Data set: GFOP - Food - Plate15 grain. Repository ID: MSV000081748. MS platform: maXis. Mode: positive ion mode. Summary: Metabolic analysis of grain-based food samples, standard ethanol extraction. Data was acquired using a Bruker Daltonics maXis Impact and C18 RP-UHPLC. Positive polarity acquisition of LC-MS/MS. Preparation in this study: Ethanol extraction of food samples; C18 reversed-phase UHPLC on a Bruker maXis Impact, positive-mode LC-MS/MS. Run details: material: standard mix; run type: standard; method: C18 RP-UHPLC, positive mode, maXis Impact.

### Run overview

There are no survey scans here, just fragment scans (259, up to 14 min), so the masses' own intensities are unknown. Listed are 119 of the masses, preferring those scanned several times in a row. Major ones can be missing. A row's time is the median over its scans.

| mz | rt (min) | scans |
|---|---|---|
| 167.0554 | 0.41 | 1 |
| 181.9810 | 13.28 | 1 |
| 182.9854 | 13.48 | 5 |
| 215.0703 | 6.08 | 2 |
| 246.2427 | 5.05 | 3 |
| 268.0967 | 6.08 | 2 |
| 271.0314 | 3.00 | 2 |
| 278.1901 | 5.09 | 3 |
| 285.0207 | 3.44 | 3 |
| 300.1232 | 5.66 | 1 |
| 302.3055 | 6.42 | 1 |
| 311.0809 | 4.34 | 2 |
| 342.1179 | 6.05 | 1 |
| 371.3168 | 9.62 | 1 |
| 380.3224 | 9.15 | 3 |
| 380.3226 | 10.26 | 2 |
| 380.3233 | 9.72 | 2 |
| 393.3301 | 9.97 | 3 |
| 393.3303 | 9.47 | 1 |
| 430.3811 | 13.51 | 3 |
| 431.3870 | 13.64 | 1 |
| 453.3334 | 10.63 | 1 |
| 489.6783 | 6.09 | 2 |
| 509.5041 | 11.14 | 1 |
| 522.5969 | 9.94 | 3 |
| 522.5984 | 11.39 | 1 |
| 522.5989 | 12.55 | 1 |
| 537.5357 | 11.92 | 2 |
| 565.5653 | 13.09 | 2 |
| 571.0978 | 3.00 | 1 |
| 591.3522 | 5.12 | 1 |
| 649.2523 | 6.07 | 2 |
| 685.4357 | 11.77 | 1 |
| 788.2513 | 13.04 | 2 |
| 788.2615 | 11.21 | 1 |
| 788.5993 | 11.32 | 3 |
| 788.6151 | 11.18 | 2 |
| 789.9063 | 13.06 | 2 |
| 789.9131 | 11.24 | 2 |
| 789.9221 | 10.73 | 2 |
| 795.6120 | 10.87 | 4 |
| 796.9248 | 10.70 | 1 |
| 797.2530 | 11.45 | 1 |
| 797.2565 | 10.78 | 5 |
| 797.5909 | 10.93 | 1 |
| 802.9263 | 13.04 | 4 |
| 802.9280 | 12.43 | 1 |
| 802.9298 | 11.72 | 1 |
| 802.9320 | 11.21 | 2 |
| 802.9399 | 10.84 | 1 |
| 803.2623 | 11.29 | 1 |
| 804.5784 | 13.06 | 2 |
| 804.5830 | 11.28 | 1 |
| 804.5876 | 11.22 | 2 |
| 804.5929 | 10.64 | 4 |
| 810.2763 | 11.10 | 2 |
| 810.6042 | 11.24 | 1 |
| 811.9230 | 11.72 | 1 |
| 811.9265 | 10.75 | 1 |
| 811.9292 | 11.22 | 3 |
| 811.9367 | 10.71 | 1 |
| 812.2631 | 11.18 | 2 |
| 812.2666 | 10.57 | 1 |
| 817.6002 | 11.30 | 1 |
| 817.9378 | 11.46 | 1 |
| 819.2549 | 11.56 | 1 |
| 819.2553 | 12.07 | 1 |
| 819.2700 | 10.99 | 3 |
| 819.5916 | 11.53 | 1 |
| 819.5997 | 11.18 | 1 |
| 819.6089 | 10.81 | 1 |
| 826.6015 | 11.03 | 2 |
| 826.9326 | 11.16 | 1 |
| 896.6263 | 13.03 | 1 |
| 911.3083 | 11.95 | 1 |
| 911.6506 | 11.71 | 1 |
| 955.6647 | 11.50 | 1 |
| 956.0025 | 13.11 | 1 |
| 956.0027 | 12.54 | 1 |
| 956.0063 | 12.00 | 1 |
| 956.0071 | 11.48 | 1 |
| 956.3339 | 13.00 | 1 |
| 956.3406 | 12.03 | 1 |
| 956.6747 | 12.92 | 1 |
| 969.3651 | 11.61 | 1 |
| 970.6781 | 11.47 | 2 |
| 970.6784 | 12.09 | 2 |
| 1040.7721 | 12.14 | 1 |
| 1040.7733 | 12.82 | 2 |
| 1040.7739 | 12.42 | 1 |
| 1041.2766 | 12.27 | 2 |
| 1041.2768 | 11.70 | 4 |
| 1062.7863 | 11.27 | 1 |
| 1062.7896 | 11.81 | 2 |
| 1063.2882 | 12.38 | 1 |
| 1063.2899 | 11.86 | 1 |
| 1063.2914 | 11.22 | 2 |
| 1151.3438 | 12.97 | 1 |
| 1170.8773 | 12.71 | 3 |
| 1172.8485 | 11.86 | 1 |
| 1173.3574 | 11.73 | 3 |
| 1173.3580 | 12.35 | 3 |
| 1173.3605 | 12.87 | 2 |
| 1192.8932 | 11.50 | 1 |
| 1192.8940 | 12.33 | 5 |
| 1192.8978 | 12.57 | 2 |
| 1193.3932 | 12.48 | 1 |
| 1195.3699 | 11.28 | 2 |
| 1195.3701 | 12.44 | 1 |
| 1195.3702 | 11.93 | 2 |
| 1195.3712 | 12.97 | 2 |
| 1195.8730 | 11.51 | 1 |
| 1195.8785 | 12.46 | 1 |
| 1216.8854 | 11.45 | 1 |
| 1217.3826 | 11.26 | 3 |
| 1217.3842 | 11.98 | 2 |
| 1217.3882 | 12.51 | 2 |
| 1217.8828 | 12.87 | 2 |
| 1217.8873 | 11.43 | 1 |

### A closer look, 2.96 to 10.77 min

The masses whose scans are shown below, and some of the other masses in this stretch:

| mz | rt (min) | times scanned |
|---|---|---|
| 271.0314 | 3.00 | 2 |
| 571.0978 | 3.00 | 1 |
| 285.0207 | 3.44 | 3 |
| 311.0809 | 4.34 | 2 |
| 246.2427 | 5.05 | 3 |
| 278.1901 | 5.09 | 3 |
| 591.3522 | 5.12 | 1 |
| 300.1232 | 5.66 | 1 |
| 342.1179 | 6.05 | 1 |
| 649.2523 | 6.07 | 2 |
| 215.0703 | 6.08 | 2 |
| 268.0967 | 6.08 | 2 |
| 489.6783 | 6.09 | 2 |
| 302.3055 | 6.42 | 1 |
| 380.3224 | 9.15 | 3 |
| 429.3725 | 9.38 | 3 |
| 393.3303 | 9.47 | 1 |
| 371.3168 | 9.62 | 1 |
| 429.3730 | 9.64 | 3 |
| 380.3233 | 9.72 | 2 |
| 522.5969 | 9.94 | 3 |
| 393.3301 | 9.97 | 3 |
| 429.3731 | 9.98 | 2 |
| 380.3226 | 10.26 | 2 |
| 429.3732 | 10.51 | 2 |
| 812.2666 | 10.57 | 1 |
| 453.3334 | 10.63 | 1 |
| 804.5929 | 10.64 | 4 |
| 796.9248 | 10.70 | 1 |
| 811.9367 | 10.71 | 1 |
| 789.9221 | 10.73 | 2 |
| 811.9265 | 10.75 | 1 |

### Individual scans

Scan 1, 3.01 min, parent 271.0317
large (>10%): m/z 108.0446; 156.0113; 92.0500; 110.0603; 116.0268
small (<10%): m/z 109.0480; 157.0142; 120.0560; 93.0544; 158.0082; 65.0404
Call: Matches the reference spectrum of sulfamethizole. Formula C9H10N4O2S2, ion [M+H]+, structure Cc1nnc(NS(=O)(=O)c2ccc(N)cc2)s1.
Annotated peaks: m/z 92.0500 C6H6N+ (loss of C3H5N3O2S2) | m/z 108.0446 C6H6NO+ (loss of C3H5N3OS2) | m/z 110.0603 C6H8NO+ (loss of C3H3N3OS2) | m/z 116.0268 C3H6N3S+ (loss of C6H5NO2S) | m/z 120.0560 C6H6N3+ (loss of C3H5NO2S2) | m/z 156.0113 C6H6NO2S+ (loss of C3H5N3S)

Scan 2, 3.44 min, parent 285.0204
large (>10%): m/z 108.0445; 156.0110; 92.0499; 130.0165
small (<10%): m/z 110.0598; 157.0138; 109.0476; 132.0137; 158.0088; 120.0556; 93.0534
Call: C10H9ClN4O2S, seen as [M+H]+. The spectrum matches Sulfachloropyridazine, Nc1ccc(S(=O)(=O)Nc2ccc(Cl)nn2)cc1 (MSI level 2).
Annotated peaks: m/z 92.0499 C6H6N+ (loss of C4H4ClN3O2S) | m/z 108.0445 C6H6NO+ (loss of C4H4ClN3OS) | m/z 110.0598 C6H8NO+ (loss of C4H2ClN3OS) | m/z 120.0556 C6H6N3+ (loss of C4H4ClNO2S) | m/z 130.0165 C4H5ClN3+ (loss of C6H5NO2S) | m/z 156.0110 C6H6NO2S+ (loss of C4H4ClN3)

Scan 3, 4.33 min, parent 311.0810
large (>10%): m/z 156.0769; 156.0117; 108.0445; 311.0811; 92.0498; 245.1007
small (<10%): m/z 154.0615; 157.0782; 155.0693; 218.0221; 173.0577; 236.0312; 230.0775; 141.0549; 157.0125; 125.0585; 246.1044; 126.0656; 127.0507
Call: Likely Sulfadimethoxine, COc1cc(NS(=O)(=O)c2ccc(N)cc2)nc(OC)n1 (C12H14N4O4S, [M+H]+). Estimated probability 0.79. Class: Benzene and substituted derivatives.
Structure candidates for C12H14N4O4S [M+H]+, most likely first: Sulfadimethoxine, COc1cc(NS(=O)(=O)c2ccc(N)cc2)nc(OC)n1, p=0.79 | sulphamoprine, COc1cc(OC)nc(NS(=O)(=O)c2ccc(N)cc2)n1, p=0.09 | Sulfadoxine, COc1ncnc(NS(=O)(=O)c2ccc(N)cc2)c1OC, p=0.05 | something else, p=0.07
Annotated peaks: m/z 92.0498 C6H6N+ | m/z 108.0445 C6H6NO+ | m/z 154.0615 C6H8N3O2+ (loss of C6H7NO2S) | m/z 156.0117 C6H6NO2S+ (loss of C6H9N3O2) | m/z 156.0769 C6H10N3O2+ (loss of C6H5NO2S) | m/z 218.0221 C6H8N3O4S+ (loss of C6H7N) | m/z 311.0811 C12H15N4O4S+ precursor

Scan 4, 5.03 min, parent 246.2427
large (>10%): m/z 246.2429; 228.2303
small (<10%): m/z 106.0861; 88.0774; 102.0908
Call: The ion is C14H32NO2+. This scan alone may not settle the call.

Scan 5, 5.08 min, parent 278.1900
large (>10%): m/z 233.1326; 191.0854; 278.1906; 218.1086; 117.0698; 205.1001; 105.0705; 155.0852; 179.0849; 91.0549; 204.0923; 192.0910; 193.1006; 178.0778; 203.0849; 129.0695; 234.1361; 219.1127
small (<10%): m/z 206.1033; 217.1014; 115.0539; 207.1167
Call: The ion is C20H24N+. Estimated probability 1.00. Class: Dibenzocycloheptenes.
Annotated peaks: m/z 91.0549 C7H7+ (loss of C13H17N) | m/z 105.0705 C8H9+ (loss of C12H15N) | m/z 115.0539 C9H7+ (loss of C11H17N) | m/z 117.0698 C9H9+ (loss of C11H15N) | m/z 129.0695 C10H9+ (loss of C10H15N) | m/z 155.0852 C12H11+ (loss of C8H13N) | m/z 178.0778 C14H10+• | m/z 179.0849 C14H11+ (loss of C6H13N) | m/z 191.0854 C15H11+ (loss of C5H13N) | m/z 193.1006 C15H13+ (loss of C5H11N) | m/z 204.0923 C16H12+• | m/z 205.1001 C16H13+ (loss of C4H11N) | m/z 207.1167 C16H15+ (loss of C4H9N) | m/z 218.1086 C17H14+• | m/z 233.1326 C18H17+ (loss of C2H7N) | m/z 278.1906 C20H24N+ precursor

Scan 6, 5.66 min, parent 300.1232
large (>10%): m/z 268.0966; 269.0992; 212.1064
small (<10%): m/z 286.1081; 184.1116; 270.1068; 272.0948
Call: Likely formula C17H17NO4 ([M+H]+, ion C17H18NO4+). Estimated probability 1.00. Class: Coumarins and derivatives.
Structure candidates for C17H17NO4 [M+H]+, most likely first: COC(=O)c1cc2cc3c4c(c2oc1=O)CCCN4CCC3 (in silico), p=0.20 | something else, p=0.80
Annotated peaks: m/z 212.1064 C14H14NO+ (loss of C3H4O3) | m/z 268.0966 C16H14NO3+ (loss of CH4O) | m/z 286.1081 C16H16NO4+ (loss of CH2)

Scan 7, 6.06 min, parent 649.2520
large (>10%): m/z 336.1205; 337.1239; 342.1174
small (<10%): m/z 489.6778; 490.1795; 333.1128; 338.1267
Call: The ion is C36H38N2NaO8+. Estimated probability 0.91.
Annotated peaks: m/z 336.1205 C18H19NNaO4+

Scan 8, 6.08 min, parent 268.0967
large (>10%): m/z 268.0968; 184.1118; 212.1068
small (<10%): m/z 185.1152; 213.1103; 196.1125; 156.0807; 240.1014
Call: The ion is C16H14NO3+. Estimated probability 0.99. Class: Coumarins and derivatives.
Annotated peaks: m/z 184.1118 C13H14N+ (loss of C3O3) | m/z 212.1068 C14H14NO+ (loss of C2O2) | m/z 268.0968 C16H14NO3+ precursor

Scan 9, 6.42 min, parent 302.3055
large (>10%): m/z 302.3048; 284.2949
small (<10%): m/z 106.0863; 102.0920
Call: The ion is C18H40NO2+. Estimated probability 1.00.
Annotated peaks: m/z 284.2949 C18H38NO+ (loss of H2O) | m/z 302.3048 C18H40NO2+ precursor

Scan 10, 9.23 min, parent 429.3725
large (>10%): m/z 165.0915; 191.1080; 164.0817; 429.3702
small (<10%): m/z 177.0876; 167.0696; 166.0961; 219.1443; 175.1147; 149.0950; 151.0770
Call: The ion is C29H49O2+. This scan alone may not settle the call. Estimated probability 0.95.
Annotated peaks: m/z 165.0915 C10H13O2+ | m/z 429.3702 C29H49O2+ precursor

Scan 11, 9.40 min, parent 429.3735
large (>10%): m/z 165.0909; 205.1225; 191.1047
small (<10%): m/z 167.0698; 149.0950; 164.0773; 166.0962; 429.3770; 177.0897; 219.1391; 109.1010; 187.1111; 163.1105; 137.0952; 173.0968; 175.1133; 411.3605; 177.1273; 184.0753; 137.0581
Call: The ion is C29H49O2+. This scan alone may not settle the call. Estimated probability 0.95.
Annotated peaks: m/z 109.1010 C8H13+ | m/z 165.0909 C10H13O2+ | m/z 187.1111 C13H15O+ | m/z 205.1225 C13H17O2+ | m/z 219.1391 C14H19O2+ | m/z 429.3770 C29H49O2+ precursor

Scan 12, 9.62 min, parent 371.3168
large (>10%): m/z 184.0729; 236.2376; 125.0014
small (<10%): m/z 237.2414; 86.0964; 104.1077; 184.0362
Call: Fragments with one fitting formula: 104.1077 C5H14NO+, 86.0964 C5H12N+.

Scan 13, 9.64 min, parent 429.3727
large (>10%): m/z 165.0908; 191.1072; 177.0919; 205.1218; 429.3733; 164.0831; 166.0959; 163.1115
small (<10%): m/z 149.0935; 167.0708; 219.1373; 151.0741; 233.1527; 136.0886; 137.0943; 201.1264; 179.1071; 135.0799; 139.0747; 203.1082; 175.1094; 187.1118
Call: Tentative composition C29H49O2+. Estimated probability 0.58.
Annotated peaks: m/z 163.1115 C11H15O+ | m/z 164.0831 C10H12O2+• | m/z 165.0908 C10H13O2+ | m/z 177.0919 C11H13O2+ | m/z 191.1072 C12H15O2+ | m/z 205.1218 C13H17O2+ | m/z 219.1373 C14H19O2+ | m/z 233.1527 C15H21O2+ (loss of C14H28) | m/z 429.3733 C29H49O2+ precursor

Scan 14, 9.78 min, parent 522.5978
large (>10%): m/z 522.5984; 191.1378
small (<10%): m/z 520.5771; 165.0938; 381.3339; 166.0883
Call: Tentative composition C36H76N+.

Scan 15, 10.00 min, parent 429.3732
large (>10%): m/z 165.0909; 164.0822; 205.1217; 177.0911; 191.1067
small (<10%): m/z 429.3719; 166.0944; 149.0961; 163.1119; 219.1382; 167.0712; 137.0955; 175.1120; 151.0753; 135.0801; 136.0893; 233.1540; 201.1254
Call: Likely formula C29H48O2 ([M+H]+, ion C29H49O2+). Estimated probability 0.74.
Annotated peaks: m/z 137.0955 C9H13O+ | m/z 149.0961 C10H13O+ | m/z 163.1119 C11H15O+ | m/z 164.0822 C10H12O2+• | m/z 165.0909 C10H13O2+ | m/z 175.1120 C12H15O+ | m/z 177.0911 C11H13O2+ | m/z 191.1067 C12H15O2+ | m/z 205.1217 C13H17O2+ | m/z 219.1382 C14H19O2+ | m/z 429.3719 C29H49O2+ precursor

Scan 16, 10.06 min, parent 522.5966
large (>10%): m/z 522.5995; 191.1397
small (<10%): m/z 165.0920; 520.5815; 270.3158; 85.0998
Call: Tentative composition C36H76N+. This scan alone may not settle the call.

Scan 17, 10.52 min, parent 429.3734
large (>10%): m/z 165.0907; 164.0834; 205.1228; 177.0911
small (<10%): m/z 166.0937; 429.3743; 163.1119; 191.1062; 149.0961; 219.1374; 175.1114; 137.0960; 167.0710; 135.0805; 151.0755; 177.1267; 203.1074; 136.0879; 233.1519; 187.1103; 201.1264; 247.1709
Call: Likely formula C29H48O2 ([M+H]+, ion C29H49O2+). Estimated probability 0.74. Class: Prenol lipids.
Annotated peaks: m/z 137.0960 C9H13O+ | m/z 149.0961 C10H13O+ | m/z 163.1119 C11H15O+ | m/z 164.0834 C10H12O2+• | m/z 165.0907 C10H13O2+ | m/z 175.1114 C12H15O+ | m/z 177.0911 C11H13O2+ | m/z 191.1062 C12H15O2+ | m/z 205.1228 C13H17O2+ | m/z 219.1374 C14H19O2+ | m/z 429.3743 C29H49O2+ precursor

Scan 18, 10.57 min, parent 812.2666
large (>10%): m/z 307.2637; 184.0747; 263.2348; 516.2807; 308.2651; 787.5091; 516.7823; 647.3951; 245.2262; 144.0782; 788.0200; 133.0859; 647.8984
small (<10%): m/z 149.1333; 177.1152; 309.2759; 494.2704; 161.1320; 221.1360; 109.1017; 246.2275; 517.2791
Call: Fragments with one fitting formula: 161.1320 C12H17+, 109.1017 C8H13+.

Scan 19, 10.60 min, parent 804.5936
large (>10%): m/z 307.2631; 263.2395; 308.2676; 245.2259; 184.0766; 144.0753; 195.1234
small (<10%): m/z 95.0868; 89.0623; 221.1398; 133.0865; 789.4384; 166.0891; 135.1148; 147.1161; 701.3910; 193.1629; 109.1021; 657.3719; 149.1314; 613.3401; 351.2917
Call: Fragments with one fitting formula: 147.1161 C11H15+.

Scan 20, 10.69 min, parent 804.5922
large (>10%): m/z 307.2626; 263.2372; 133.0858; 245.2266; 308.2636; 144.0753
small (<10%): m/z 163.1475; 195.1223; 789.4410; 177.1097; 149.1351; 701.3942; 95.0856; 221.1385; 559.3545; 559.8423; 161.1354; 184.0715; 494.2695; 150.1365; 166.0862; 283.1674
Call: Fragments with one fitting formula: 163.1475 C12H19+, 95.0856 C7H11+.

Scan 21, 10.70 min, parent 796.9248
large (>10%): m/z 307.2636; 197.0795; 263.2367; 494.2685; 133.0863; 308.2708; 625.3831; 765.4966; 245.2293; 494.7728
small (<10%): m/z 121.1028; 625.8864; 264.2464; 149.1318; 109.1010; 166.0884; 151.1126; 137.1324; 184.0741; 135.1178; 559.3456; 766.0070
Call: Fragments with one fitting formula: 151.1126 C10H15O+, 149.1318 C11H17+, 137.1324 C10H17+, 109.1010 C8H13+.

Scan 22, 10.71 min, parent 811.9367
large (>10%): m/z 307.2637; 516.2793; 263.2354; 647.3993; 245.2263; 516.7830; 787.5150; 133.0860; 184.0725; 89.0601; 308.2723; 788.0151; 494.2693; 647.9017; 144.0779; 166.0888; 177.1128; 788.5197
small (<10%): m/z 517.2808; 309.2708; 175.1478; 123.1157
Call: Fragments with one fitting formula: 89.0601 C4H9O2+. Possible markers: 89.0601 (polyethylene glycol unit).

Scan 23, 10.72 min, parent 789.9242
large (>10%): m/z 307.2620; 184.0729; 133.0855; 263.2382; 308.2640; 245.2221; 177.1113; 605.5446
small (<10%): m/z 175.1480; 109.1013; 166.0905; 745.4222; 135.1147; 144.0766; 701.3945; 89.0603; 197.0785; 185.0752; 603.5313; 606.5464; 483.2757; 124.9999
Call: Fragments with one fitting formula: 144.0766 C5H10N3O2+, 109.1013 C8H13+, 89.0603 C4H9O2+.

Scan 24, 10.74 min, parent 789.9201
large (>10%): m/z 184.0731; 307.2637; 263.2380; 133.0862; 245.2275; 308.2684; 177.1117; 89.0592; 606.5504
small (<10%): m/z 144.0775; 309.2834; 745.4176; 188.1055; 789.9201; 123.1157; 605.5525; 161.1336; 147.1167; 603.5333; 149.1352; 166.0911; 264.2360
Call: Fragments with one fitting formula: 147.1167 C11H15+, 89.0592 C4H9O2+.

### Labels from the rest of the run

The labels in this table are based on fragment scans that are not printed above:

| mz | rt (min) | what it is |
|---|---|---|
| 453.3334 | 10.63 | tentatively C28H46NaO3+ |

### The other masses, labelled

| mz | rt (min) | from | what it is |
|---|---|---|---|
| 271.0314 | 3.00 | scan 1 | putatively sulfamethizole, C9H10N4O2S2 [M+H]+, often an added standard |
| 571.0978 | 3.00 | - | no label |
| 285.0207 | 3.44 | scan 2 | putatively Sulfachloropyridazine, C10H9ClN4O2S [M+H]+, often an added standard |
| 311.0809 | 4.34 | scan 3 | likely Sulfadimethoxine, C12H14N4O4S [M+H]+, often an added standard |
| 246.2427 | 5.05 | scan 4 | probably C14H32NO2+ |
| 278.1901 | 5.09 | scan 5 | C20H24N+ |
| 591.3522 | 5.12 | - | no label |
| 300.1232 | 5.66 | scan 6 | probably C17H17NO4 [M+H]+ |
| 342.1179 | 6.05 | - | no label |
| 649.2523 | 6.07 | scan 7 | C36H38N2NaO8+ |
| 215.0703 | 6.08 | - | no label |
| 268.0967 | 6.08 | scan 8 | C16H14NO3+ |
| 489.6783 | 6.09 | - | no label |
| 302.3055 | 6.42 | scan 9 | C18H40NO2+ |
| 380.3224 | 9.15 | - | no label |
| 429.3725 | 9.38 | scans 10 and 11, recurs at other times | probably C29H49O2+ (perhaps background, or a peak's tail) |
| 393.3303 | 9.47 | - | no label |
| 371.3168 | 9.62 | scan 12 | no label |
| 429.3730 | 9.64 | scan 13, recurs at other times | tentatively C29H49O2+ (perhaps background, or a peak's tail) |
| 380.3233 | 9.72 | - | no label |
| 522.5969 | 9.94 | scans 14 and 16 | tentatively C36H76N+ |
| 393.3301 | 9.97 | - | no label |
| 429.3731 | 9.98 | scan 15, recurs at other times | probably C29H48O2 [M+H]+ (perhaps background, or a peak's tail) |
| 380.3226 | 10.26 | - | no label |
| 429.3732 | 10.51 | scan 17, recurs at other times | probably C29H48O2 [M+H]+ (perhaps background, or a peak's tail) |
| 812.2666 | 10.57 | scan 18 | no label |
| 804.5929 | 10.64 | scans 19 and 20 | no label |
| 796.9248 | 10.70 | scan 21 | no label |
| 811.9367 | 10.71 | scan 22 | no label |
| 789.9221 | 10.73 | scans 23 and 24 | no label |
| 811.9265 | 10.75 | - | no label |